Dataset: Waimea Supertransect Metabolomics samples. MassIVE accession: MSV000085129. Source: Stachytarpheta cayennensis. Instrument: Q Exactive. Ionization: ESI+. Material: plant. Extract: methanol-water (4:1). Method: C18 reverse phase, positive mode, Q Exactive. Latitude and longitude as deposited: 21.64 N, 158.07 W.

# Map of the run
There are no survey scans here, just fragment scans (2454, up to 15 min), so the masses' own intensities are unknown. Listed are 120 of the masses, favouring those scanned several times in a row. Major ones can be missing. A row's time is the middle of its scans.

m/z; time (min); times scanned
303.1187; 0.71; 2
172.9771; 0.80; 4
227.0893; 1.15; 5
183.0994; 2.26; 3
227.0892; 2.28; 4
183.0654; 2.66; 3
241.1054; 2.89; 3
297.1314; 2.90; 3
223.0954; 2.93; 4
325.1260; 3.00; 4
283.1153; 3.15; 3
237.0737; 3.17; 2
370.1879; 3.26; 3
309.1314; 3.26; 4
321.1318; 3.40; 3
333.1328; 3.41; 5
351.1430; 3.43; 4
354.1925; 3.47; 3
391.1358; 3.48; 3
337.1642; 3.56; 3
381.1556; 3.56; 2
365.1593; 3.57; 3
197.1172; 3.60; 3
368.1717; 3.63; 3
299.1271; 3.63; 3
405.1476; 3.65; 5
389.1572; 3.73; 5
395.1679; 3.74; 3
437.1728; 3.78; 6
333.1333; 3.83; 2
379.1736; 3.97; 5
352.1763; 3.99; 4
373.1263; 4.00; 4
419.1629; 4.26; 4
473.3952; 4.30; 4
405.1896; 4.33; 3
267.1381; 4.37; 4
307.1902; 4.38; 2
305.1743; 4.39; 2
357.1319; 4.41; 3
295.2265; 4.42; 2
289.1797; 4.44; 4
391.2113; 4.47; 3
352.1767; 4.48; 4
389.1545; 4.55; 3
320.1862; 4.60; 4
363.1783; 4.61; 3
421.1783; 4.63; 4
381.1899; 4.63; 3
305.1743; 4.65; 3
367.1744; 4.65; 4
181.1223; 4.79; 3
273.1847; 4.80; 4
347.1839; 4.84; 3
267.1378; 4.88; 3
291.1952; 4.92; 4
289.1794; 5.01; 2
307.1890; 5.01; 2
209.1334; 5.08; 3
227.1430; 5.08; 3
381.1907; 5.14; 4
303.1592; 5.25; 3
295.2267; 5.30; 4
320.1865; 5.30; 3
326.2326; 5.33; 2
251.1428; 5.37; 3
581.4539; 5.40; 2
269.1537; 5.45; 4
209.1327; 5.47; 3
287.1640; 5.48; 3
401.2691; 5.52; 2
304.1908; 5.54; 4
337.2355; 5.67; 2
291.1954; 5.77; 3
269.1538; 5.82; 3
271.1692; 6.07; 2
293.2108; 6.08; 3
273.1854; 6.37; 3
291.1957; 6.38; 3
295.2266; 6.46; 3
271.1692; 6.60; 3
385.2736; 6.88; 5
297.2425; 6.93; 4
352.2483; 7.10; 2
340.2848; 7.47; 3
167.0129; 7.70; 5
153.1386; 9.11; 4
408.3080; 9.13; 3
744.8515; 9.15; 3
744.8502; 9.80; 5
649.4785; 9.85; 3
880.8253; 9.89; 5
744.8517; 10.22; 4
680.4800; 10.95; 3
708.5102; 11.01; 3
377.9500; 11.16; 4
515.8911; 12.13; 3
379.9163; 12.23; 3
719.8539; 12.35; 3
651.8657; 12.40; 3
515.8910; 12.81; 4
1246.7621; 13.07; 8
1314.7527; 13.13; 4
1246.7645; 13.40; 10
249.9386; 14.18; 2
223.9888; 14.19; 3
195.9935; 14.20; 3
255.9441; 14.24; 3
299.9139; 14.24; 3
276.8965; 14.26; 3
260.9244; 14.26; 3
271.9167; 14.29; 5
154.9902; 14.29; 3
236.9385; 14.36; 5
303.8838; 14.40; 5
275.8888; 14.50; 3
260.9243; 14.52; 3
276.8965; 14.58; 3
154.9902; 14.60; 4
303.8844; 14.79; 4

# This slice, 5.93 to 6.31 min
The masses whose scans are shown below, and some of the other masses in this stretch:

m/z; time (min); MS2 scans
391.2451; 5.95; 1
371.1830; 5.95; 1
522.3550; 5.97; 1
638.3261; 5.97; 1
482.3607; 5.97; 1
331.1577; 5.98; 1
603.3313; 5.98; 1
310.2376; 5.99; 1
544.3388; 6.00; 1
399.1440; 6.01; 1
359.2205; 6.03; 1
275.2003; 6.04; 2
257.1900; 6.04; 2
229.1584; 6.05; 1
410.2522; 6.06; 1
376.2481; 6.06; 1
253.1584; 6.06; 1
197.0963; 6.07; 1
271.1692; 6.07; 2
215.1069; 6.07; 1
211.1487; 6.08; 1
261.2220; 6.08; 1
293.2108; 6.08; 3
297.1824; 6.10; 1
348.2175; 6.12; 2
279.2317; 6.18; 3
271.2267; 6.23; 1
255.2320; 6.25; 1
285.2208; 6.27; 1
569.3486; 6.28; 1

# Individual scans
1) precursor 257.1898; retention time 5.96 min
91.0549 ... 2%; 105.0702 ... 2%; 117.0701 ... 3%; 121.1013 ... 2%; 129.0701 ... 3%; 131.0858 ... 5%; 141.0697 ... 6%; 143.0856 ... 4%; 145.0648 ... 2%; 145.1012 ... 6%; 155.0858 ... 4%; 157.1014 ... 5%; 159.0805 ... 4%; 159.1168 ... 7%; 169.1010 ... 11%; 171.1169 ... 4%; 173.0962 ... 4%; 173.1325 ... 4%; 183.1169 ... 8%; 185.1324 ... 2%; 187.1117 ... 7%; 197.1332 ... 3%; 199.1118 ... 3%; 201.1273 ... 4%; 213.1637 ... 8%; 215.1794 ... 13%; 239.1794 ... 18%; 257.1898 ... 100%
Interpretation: Ion formula C18H25O+; adduct and structure open. Confidence 1.00.
Fragment ions:
257.1898: precursor
239.1794: C18H23+ (loss of H2O)
215.1794: C16H23+ (loss of C2H2O)
213.1637: C16H21+ (loss of C2H4O)
201.1273: C14H17O+ (loss of C4H8)
199.1118: C14H15O+ (loss of C4H10)
197.1332: C15H17+ (loss of C3H8O)
187.1117: C13H15O+ (loss of C5H10)
185.1324: C14H17+ (loss of C4H8O)
183.1169: C14H15+ (loss of C4H10O)
173.1325: C13H17+ (loss of C5H8O)
173.0962: C12H13O+ (loss of C6H12)
171.1169: C13H15+ (loss of C5H10O)
169.1010: C13H13+ (loss of C5H12O)
159.1168: C12H15+ (loss of C6H10O)
159.0805: C11H11O+ (loss of C7H14)
157.1014: C12H13+
155.0858: C12H11+
145.1012: C11H13+
145.0648: C10H9O+
143.0856: C11H11+
141.0697: C11H9+
131.0858: C10H11+
129.0701: C10H9+
121.1013: C9H13+
117.0701: C9H9+
105.0702: C8H9+
91.0549: C7H7+

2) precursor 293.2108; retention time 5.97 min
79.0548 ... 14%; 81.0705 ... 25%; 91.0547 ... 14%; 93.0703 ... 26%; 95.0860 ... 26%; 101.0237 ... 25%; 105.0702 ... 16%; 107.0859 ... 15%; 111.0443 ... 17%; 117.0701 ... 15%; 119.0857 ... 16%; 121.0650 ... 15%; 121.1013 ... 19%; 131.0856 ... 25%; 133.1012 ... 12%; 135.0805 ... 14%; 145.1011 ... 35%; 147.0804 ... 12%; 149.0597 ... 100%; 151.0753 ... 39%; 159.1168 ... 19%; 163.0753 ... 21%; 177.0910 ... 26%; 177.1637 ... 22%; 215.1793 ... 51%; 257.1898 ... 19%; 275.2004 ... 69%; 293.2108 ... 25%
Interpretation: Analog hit: 9a-hydroxy-3,4a,5-trimethyl-5,6,7,8,8a,9-hexahydro-4H-benzo[f][1]benzofuran-2-one | CC1=C2CC3(C)C(C)CCCC3CC2(O)OC1=O | [M+H]+ | delta +42.0470 | +C3H6. So [M+H]+ of C18H28O3. The scaffold is a hypothesis.
Fragment ions:
293.2108: precursor
275.2004: C18H27O2+ (loss of H2O)
257.1898: C18H25O+ (loss of 2 H2O)
177.1637: C13H21+
177.0910: C11H13O2+
163.0753: C10H11O2+
159.1168: C12H15+
151.0753: C9H11O2+
149.0597: C9H9O2+
147.0804: C10H11O+
145.1011: C11H13+
135.0805: C9H11O+
133.1012: C10H13+
131.0856: C10H11+
121.1013: C9H13+
121.0650: C8H9O+
119.0857: C9H11+
117.0701: C9H9+
107.0859: C8H11+
105.0702: C8H9+
95.0860: C7H11+
93.0703: C7H9+
91.0547: C7H7+
81.0705: C6H9+
79.0548: C6H7+

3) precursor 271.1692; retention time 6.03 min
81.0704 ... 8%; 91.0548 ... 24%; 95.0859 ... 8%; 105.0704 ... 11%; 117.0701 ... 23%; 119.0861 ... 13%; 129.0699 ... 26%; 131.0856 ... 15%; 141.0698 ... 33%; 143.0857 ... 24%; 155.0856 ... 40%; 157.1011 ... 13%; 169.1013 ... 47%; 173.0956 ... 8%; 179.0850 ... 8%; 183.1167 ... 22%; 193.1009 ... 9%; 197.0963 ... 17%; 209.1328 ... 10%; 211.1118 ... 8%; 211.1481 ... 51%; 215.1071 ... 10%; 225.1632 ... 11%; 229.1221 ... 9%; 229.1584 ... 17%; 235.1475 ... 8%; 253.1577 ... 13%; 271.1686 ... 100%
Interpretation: Ion formula C18H23O2+; adduct and structure open. Confidence 1.00.
Fragment ions:
271.1686: precursor
229.1584: C16H21O+ (loss of C2H2O)
229.1221: C15H17O2+ (loss of C3H6)
215.1071: C14H15O2+ (loss of C4H8)
211.1481: C16H19+ (loss of C2H4O2)
211.1118: C15H15O+ (loss of C3H8O)
209.1328: C16H17+ (loss of C2H6O2)
197.0963: C14H13O+ (loss of C4H10O)
193.1009: C15H13+
183.1167: C14H15+ (loss of C4H8O2)
173.0956: C12H13O+ (loss of C6H10O)
169.1013: C13H13+
157.1011: C12H13+
155.0856: C12H11+
143.0857: C11H11+
141.0698: C11H9+
131.0856: C10H11+
129.0699: C10H9+
119.0861: C9H11+
117.0701: C9H9+
105.0704: C8H9+
95.0859: C7H11+
91.0548: C7H7+
81.0704: C6H9+

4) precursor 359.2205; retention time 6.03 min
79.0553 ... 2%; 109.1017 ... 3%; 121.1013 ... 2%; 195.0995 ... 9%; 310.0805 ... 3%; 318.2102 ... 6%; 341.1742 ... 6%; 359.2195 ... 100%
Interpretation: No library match. Formula: undetermined. Low-mass fragments fit 121.1013 C9H13+, 109.1017 C8H13+.

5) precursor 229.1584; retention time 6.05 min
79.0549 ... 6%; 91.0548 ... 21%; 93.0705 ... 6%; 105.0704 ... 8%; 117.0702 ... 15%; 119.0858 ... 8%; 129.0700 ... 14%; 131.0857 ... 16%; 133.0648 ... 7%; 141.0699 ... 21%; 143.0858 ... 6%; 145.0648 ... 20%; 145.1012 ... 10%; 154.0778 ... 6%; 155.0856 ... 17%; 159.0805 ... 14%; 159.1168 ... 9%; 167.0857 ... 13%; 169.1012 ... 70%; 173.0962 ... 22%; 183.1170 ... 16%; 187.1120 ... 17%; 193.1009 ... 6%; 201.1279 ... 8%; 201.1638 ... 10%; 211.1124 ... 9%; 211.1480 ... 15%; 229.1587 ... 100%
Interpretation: Ion formula C16H21O+; adduct and structure open. Confidence 1.00.
Fragment ions:
229.1587: precursor
211.1480: C16H19+ (loss of H2O)
201.1638: C15H21+ (loss of CO)
201.1279: C14H17O+ (loss of C2H4)
187.1120: C13H15O+ (loss of C3H6)
183.1170: C14H15+ (loss of C2H6O)
173.0962: C12H13O+ (loss of C4H8)
169.1012: C13H13+ (loss of C3H8O)
167.0857: C13H11+
159.1168: C12H15+ (loss of C4H6O)
159.0805: C11H11O+ (loss of C5H10)
155.0856: C12H11+ (loss of C4H10O)
145.1012: C11H13+ (loss of C5H8O)
145.0648: C10H9O+ (loss of C6H12)
143.0858: C11H11+ (loss of C5H10O)
141.0699: C11H9+ (loss of C5H12O)
133.0648: C9H9O+ (loss of C7H12)
131.0857: C10H11+ (loss of C6H10O)
129.0700: C10H9+
119.0858: C9H11+
117.0702: C9H9+
105.0704: C8H9+
93.0705: C7H9+
91.0548: C7H7+
79.0549: C6H7+

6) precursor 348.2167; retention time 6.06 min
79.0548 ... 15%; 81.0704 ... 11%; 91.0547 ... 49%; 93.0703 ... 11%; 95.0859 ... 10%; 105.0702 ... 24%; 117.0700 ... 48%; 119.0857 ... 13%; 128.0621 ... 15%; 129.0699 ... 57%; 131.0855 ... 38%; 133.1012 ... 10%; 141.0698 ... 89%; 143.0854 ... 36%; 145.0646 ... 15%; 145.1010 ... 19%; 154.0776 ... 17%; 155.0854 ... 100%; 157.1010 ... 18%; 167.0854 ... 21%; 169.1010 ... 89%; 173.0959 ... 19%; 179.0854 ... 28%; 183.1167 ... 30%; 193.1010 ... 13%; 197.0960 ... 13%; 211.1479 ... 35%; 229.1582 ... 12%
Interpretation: Ion formula C20H30NO4+; adduct and structure open. Confidence 1.00.
Fragment ions:
229.1582: C16H21O+
211.1479: C16H19+
183.1167: C14H15+
179.0854: C14H11+
173.0959: C12H13O+
169.1010: C13H13+
167.0854: C13H11+
157.1010: C12H13+
155.0854: C12H11+
154.0776: C12H10+•
145.1010: C11H13+
145.0646: C10H9O+
143.0854: C11H11+
141.0698: C11H9+
133.1012: C10H13+
131.0855: C10H11+
129.0699: C10H9+
128.0621: C10H8+•
119.0857: C9H11+
117.0700: C9H9+
105.0702: C8H9+
95.0859: C7H11+
93.0703: C7H9+
91.0547: C7H7+
81.0704: C6H9+
79.0548: C6H7+

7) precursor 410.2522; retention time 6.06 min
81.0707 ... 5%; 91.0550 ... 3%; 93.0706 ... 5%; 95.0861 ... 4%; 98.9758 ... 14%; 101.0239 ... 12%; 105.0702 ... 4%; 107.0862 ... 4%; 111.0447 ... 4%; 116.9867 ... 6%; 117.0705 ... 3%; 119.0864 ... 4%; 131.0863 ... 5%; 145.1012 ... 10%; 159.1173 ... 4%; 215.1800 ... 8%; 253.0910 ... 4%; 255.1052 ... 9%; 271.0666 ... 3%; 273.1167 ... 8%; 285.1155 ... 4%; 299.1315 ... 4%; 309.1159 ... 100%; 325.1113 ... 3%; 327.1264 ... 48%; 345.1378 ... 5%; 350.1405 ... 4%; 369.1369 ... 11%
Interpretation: Best ion formula, uncertain: C20H37NNaO6+. This ion alone may not settle the call.

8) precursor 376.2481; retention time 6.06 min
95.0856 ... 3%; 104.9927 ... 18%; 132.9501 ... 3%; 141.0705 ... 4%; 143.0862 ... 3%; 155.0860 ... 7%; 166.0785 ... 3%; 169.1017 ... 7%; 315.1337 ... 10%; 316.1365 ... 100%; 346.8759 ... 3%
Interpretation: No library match. Formula: undetermined. Low-mass fragments fit 169.1017 C13H13+, 155.0860 C12H11+.

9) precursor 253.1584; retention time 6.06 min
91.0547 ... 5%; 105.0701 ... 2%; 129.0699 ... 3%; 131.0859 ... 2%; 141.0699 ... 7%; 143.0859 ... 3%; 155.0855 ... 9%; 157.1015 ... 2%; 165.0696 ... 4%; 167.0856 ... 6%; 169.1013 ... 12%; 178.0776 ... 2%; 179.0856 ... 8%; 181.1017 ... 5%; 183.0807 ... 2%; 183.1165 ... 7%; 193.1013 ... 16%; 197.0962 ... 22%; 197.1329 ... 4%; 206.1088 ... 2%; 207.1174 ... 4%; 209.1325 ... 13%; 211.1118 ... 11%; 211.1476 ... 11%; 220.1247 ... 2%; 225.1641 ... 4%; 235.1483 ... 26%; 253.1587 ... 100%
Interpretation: Ion formula C18H21O+; adduct and structure open. Confidence 0.99.
Fragment ions:
253.1587: precursor
235.1483: C18H19+ (loss of H2O)
225.1641: C17H21+ (loss of CO)
211.1476: C16H19+ (loss of C2H2O)
211.1118: C15H15O+ (loss of C3H6)
209.1325: C16H17+ (loss of C2H4O)
207.1174: C16H15+ (loss of C2H6O)
197.1329: C15H17+ (loss of C3H4O)
197.0962: C14H13O+ (loss of C4H8)
193.1013: C15H13+ (loss of C3H8O)
183.1165: C14H15+ (loss of C4H6O)
183.0807: C13H11O+ (loss of C5H10)
181.1017: C14H13+ (loss of C4H8O)
179.0856: C14H11+ (loss of C4H10O)
169.1013: C13H13+ (loss of C5H8O)
167.0856: C13H11+ (loss of C5H10O)
165.0696: C13H9+ (loss of C5H12O)
157.1015: C12H13+ (loss of C6H8O)
155.0855: C12H11+ (loss of C6H10O)
143.0859: C11H11+
141.0699: C11H9+
131.0859: C10H11+
129.0699: C10H9+
105.0701: C8H9+
91.0547: C7H7+

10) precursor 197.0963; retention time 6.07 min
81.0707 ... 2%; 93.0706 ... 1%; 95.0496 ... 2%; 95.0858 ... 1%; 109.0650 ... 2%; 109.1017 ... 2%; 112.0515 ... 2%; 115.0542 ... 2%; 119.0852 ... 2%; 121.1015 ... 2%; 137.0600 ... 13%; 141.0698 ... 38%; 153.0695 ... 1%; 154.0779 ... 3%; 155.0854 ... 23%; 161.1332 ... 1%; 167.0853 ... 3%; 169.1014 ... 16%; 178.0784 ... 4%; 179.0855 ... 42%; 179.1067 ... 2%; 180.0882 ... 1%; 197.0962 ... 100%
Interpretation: Ion formula C14H13O+; adduct and structure open. Confidence 1.00.
Fragment ions:
197.0962: precursor
179.0855: C14H11+ (loss of H2O)
169.1014: C13H13+ (loss of CO)
167.0853: C13H11+ (loss of CH2O)
155.0854: C12H11+ (loss of C2H2O)
141.0698: C11H9+ (loss of C3H4O)
95.0496: C6H7O+
81.0707: C6H9+

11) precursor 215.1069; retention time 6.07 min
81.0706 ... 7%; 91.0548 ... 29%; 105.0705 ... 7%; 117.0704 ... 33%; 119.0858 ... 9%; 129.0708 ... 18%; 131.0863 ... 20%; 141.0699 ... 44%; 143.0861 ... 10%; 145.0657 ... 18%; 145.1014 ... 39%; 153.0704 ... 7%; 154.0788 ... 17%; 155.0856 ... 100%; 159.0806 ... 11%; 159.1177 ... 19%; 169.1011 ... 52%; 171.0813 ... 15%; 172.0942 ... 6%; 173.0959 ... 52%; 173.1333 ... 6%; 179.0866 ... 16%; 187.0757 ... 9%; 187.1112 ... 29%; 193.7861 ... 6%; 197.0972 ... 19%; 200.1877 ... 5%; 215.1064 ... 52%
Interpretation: Ion formula C14H15O2+; adduct and structure open. Confidence 1.00.
Fragment ions:
215.1064: precursor
197.0972: C14H13O+ (loss of H2O)
187.1112: C13H15O+ (loss of CO)
187.0757: C12H11O2+ (loss of C2H4)
179.0866: C14H11+ (loss of 2 H2O)
173.0959: C12H13O+ (loss of C2H2O)
171.0813: C12H11O+ (loss of C2H4O)
169.1011: C13H13+ (loss of CH2O2)
159.1177: C12H15+ (loss of C2O2)
159.0806: C11H11O+ (loss of C3H4O)
155.0856: C12H11+ (loss of C2H4O2)
154.0788: C12H10+•
153.0704: C12H9+ (loss of C2H6O2)
145.1014: C11H13+ (loss of C3H2O2)
145.0657: C10H9O+ (loss of C4H6O)
143.0861: C11H11+ (loss of C3H4O2)
141.0699: C11H9+ (loss of C3H6O2)
131.0863: C10H11+ (loss of C4H4O2)
129.0708: C10H9+ (loss of C4H6O2)
119.0858: C9H11+ (loss of C5H4O2)
117.0704: C9H9+ (loss of C5H6O2)
105.0705: C8H9+
91.0548: C7H7+
81.0706: C6H9+

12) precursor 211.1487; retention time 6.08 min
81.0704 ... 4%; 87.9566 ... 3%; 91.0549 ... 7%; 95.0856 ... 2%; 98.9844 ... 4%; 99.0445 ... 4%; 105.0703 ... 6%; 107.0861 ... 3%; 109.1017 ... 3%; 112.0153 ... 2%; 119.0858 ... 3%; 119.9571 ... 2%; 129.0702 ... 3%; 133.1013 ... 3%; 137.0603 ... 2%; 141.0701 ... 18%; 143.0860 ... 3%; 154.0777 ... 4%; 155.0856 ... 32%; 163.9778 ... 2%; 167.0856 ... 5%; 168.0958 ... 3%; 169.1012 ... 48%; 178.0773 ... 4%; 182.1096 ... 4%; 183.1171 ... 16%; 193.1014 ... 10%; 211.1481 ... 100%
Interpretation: Ion formula C16H19+; adduct and structure open. Confidence 0.99.
Fragment ions:
211.1481: precursor
183.1171: C14H15+ (loss of C2H4)
169.1012: C13H13+ (loss of C3H6)
167.0856: C13H11+ (loss of C3H8)
155.0856: C12H11+ (loss of C4H8)
143.0860: C11H11+ (loss of C5H8)
141.0701: C11H9+ (loss of C5H10)
133.1013: C10H13+ (loss of C6H6)
129.0702: C10H9+ (loss of C6H10)
119.0858: C9H11+ (loss of C7H8)
109.1017: C8H13+
107.0861: C8H11+
105.0703: C8H9+
95.0856: C7H11+
91.0549: C7H7+
81.0704: C6H9+

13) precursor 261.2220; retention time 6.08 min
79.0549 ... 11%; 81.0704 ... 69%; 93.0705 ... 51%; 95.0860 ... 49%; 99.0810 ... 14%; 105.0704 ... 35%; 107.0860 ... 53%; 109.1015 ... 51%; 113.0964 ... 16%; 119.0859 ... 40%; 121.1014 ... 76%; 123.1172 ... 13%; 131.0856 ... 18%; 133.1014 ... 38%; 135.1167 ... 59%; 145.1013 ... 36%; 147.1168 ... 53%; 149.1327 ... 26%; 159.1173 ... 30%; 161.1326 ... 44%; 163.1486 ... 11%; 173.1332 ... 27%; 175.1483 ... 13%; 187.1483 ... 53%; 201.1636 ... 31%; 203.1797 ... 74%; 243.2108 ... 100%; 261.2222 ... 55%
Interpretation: Ion formula C18H29O+; adduct and structure open. Confidence 1.00.
Fragment ions:
261.2222: precursor
243.2108: C18H27+ (loss of H2O)
203.1797: C15H23+ (loss of C3H6O)
201.1636: C15H21+ (loss of C3H8O)
187.1483: C14H19+ (loss of C4H10O)
175.1483: C13H19+ (loss of C5H10O)
173.1332: C13H17+ (loss of C5H12O)
163.1486: C12H19+ (loss of C6H10O)
161.1326: C12H17+
159.1173: C12H15+
149.1327: C11H17+
147.1168: C11H15+
145.1013: C11H13+
135.1167: C10H15+
133.1014: C10H13+
131.0856: C10H11+
123.1172: C9H15+
121.1014: C9H13+
119.0859: C9H11+
113.0964: C7H13O+
109.1015: C8H13+
107.0860: C8H11+
105.0704: C8H9+
99.0810: C6H11O+
95.0860: C7H11+
93.0705: C7H9+
81.0704: C6H9+
79.0549: C6H7+

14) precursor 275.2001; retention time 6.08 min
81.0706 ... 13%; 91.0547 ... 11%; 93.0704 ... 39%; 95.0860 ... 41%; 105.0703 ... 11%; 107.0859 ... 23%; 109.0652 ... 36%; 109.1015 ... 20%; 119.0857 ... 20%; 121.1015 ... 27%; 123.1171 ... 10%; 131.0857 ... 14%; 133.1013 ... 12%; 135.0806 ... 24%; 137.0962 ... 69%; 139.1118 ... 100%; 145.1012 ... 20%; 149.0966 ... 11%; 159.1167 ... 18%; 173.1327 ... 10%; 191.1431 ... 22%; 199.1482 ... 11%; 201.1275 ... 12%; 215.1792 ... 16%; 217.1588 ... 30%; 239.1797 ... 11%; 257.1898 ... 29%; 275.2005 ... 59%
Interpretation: Elutes with scan 2, and together they fit one molecule, C18H28O3, as [M+H]+ there and [M+H-H2O]+ here. The ion is then C18H27O2+.
Fragment ions:
275.2005: precursor
257.1898: C18H25O+ (loss of H2O)
239.1797: C18H23+ (loss of 2 H2O)
217.1588: C15H21O+ (loss of C3H6O)
215.1792: C16H23+ (loss of C2H4O2)
201.1275: C14H17O+ (loss of C4H10O)
199.1482: C15H19+ (loss of C3H8O2)
191.1431: C13H19O+ (loss of C5H8O)
173.1327: C13H17+
159.1167: C12H15+
149.0966: C10H13O+
145.1012: C11H13+
139.1118: C9H15O+
137.0962: C9H13O+
135.0806: C9H11O+
133.1013: C10H13+
131.0857: C10H11+
123.1171: C9H15+
121.1015: C9H13+
119.0857: C9H11+
109.1015: C8H13+
109.0652: C7H9O+
107.0859: C8H11+
105.0703: C8H9+
95.0860: C7H11+
93.0704: C7H9+
91.0547: C7H7+
81.0706: C6H9+

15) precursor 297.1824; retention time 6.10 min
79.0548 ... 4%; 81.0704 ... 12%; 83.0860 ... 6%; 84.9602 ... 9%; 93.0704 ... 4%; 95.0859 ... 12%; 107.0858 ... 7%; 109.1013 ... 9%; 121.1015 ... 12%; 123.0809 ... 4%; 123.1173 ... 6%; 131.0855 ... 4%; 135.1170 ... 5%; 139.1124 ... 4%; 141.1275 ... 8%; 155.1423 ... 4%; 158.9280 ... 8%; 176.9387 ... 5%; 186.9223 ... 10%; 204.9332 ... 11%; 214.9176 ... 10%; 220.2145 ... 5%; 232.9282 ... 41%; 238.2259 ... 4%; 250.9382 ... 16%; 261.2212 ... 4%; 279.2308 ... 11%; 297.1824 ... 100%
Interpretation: Ion formula C18H26NaO2+; adduct and structure open. This ion alone may not settle the call.

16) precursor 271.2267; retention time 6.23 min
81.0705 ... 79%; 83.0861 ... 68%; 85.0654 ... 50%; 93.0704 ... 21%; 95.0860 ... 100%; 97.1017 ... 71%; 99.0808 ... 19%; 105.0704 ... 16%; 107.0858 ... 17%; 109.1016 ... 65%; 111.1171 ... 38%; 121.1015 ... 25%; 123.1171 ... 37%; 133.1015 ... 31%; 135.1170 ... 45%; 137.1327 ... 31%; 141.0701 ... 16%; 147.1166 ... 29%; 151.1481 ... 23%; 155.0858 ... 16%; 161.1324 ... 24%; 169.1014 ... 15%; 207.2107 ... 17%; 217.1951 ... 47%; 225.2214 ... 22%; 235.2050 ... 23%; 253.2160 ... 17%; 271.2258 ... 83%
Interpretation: Ion C16H31O3+, likely [M+H]+ of C16H30O3; structure open. Confidence 0.90.
Fragment ions:
271.2258: precursor
253.2160: C16H29O2+ (loss of H2O)
225.2214: C15H29O+ (loss of CH2O2)
217.1951: C16H25+ (loss of 3 H2O)
207.2107: C15H27+ (loss of CH2O2 + H2O)
151.1481: C11H19+
147.1166: C11H15+
137.1327: C10H17+
135.1170: C10H15+
133.1015: C10H13+
123.1171: C9H15+
121.1015: C9H13+
111.1171: C8H15+
109.1016: C8H13+
107.0858: C8H11+
105.0704: C8H9+
99.0808: C6H11O+
97.1017: C7H13+
95.0860: C7H11+
93.0704: C7H9+
85.0654: C5H9O+
83.0861: C6H11+
81.0705: C6H9+

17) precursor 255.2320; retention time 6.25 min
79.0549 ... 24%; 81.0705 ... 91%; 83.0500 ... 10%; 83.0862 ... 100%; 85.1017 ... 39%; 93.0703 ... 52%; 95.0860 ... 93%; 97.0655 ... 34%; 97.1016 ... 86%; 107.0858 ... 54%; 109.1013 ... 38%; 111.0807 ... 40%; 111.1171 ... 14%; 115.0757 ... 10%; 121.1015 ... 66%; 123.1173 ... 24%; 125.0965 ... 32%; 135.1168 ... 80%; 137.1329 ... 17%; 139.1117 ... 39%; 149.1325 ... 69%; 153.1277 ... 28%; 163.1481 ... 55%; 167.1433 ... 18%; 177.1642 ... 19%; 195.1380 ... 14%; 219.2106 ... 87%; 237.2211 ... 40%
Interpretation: Ion formula C16H31O2+; adduct and structure open. Confidence 1.00.
Fragment ions:
237.2211: C16H29O+ (loss of H2O)
219.2106: C16H27+ (loss of 2 H2O)
177.1642: C13H21+
167.1433: C11H19O+ (loss of C5H12O)
153.1277: C10H17O+
139.1117: C9H15O+
137.1329: C10H17+
135.1168: C10H15+
125.0965: C8H13O+
123.1173: C9H15+
121.1015: C9H13+
115.0757: C6H11O2+
111.1171: C8H15+
111.0807: C7H11O+
109.1013: C8H13+
107.0858: C8H11+
97.1016: C7H13+
97.0655: C6H9O+
95.0860: C7H11+
93.0703: C7H9+
85.1017: C6H13+
83.0862: C6H11+
83.0500: C5H7O+
81.0705: C6H9+
79.0549: C6H7+

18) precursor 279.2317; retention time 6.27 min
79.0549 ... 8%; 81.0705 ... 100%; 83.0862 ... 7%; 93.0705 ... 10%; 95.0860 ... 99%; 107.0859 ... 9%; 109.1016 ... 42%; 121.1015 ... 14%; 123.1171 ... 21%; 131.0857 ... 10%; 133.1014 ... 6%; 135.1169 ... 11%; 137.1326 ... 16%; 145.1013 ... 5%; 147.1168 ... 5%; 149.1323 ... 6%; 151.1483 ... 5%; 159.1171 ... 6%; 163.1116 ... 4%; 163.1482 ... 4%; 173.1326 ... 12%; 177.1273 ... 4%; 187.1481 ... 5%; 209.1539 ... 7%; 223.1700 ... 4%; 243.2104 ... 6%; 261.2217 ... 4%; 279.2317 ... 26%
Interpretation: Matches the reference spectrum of FA 18:3: C18H30O2, ion [M+H]+. Double-bond position and branching are not determined.
Fragment ions:
279.2317: precursor
261.2217: C18H29O+ (loss of H2O)
243.2104: C18H27+ (loss of 2 H2O)
223.1700: C14H23O2+ (loss of C4H8)
209.1539: C13H21O2+ (loss of C5H10)
177.1273: C12H17O+
163.1482: C12H19+
163.1116: C11H15O+
151.1483: C11H19+
149.1323: C11H17+
147.1168: C11H15+
145.1013: C11H13+
137.1326: C10H17+
135.1169: C10H15+
133.1014: C10H13+
131.0857: C10H11+
123.1171: C9H15+
121.1015: C9H13+
109.1016: C8H13+
107.0859: C8H11+
95.0860: C7H11+
93.0705: C7H9+
83.0862: C6H11+
81.0705: C6H9+
79.0549: C6H7+

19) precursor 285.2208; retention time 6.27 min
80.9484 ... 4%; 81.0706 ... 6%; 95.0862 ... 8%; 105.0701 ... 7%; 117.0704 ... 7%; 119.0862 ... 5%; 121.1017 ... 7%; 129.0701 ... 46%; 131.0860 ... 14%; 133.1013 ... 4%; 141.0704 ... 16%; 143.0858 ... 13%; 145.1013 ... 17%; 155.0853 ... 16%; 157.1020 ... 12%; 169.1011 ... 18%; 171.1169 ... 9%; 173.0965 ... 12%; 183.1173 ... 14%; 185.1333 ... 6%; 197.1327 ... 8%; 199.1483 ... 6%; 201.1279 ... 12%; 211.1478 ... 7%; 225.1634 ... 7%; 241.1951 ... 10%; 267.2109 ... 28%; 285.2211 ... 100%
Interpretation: Ion formula C20H29O+; adduct and structure open. Confidence 1.00.
Fragment ions:
285.2211: precursor
267.2109: C20H27+ (loss of H2O)
241.1951: C18H25+ (loss of C2H4O)
225.1634: C17H21+ (loss of C3H8O)
211.1478: C16H19+ (loss of C4H10O)
201.1279: C14H17O+ (loss of C6H12)
199.1483: C15H19+ (loss of C5H10O)
197.1327: C15H17+ (loss of C5H12O)
185.1333: C14H17+
183.1173: C14H15+
173.0965: C12H13O+
171.1169: C13H15+
169.1011: C13H13+
157.1020: C12H13+
155.0853: C12H11+
145.1013: C11H13+
143.0858: C11H11+
141.0704: C11H9+
133.1013: C10H13+
131.0860: C10H11+
129.0701: C10H9+
121.1017: C9H13+
119.0862: C9H11+
117.0704: C9H9+
105.0701: C8H9+
95.0862: C7H11+
81.0706: C6H9+

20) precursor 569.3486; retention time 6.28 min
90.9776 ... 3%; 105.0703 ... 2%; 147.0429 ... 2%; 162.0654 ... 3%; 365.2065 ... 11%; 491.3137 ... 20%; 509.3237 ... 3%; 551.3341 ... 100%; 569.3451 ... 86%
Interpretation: Best ion formula, uncertain: C32H50NaO7+. Confidence 0.88.
Fragment ions:
569.3451: precursor
551.3341: C32H48NaO6+ (loss of H2O)
491.3137: C30H44NaO4+ (loss of C2H6O3)

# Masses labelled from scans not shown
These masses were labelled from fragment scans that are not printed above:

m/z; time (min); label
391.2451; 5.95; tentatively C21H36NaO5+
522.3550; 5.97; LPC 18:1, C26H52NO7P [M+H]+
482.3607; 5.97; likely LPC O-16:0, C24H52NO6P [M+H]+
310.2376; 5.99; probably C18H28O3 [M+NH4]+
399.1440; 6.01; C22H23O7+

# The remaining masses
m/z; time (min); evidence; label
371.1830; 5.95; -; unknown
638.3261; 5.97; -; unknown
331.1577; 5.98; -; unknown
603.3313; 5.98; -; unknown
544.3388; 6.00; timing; probably [M+Na]+ of the molecule that gives 522.3550 (LPC 18:1)
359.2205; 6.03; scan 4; unknown
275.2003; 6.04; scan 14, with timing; probably [M+H-H2O]+ of the molecule that gives 293.2108 (C18H28O3)
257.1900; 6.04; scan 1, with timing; probably [M+H-2H2O]+ of the molecule that gives 310.2376 (C18H28O3)
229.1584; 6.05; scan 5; C16H21O+
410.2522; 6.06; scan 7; tentatively C20H37NNaO6+
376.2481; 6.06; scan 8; unknown
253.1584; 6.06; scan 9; C18H21O+
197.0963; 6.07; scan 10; C14H13O+
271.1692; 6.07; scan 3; C18H23O2+
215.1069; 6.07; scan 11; C14H15O2+
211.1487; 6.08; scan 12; C16H19+
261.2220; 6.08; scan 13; C18H29O+
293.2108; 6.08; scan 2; probably C18H28O3 [M+H]+
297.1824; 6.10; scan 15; probably C18H26NaO2+
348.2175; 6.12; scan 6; C20H30NO4+
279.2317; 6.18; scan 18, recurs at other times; putatively FA 18:3, C18H30O2 [M+H]+ (perhaps background, or a peak's tail)
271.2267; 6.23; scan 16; probably C16H30O3 [M+H]+
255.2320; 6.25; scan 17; C16H31O2+
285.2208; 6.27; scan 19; C20H29O+
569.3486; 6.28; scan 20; tentatively C32H50NaO7+

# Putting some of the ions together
- At 5.97 min, 2 masses probably come from one molecule, LPC 18:1 (C26H52NO7P): 522.3550 [M+H]+ and 544.3388 [M+Na]+.
- At 5.99 min, 2 masses probably come from one molecule, C18H28O3: 310.2376 [M+NH4]+ and 257.1900 [M+H-2H2O]+.
- At 6.08 min, 2 masses probably come from one molecule, C18H28O3: 293.2108 [M+H]+ and 275.2003 [M+H-H2O]+.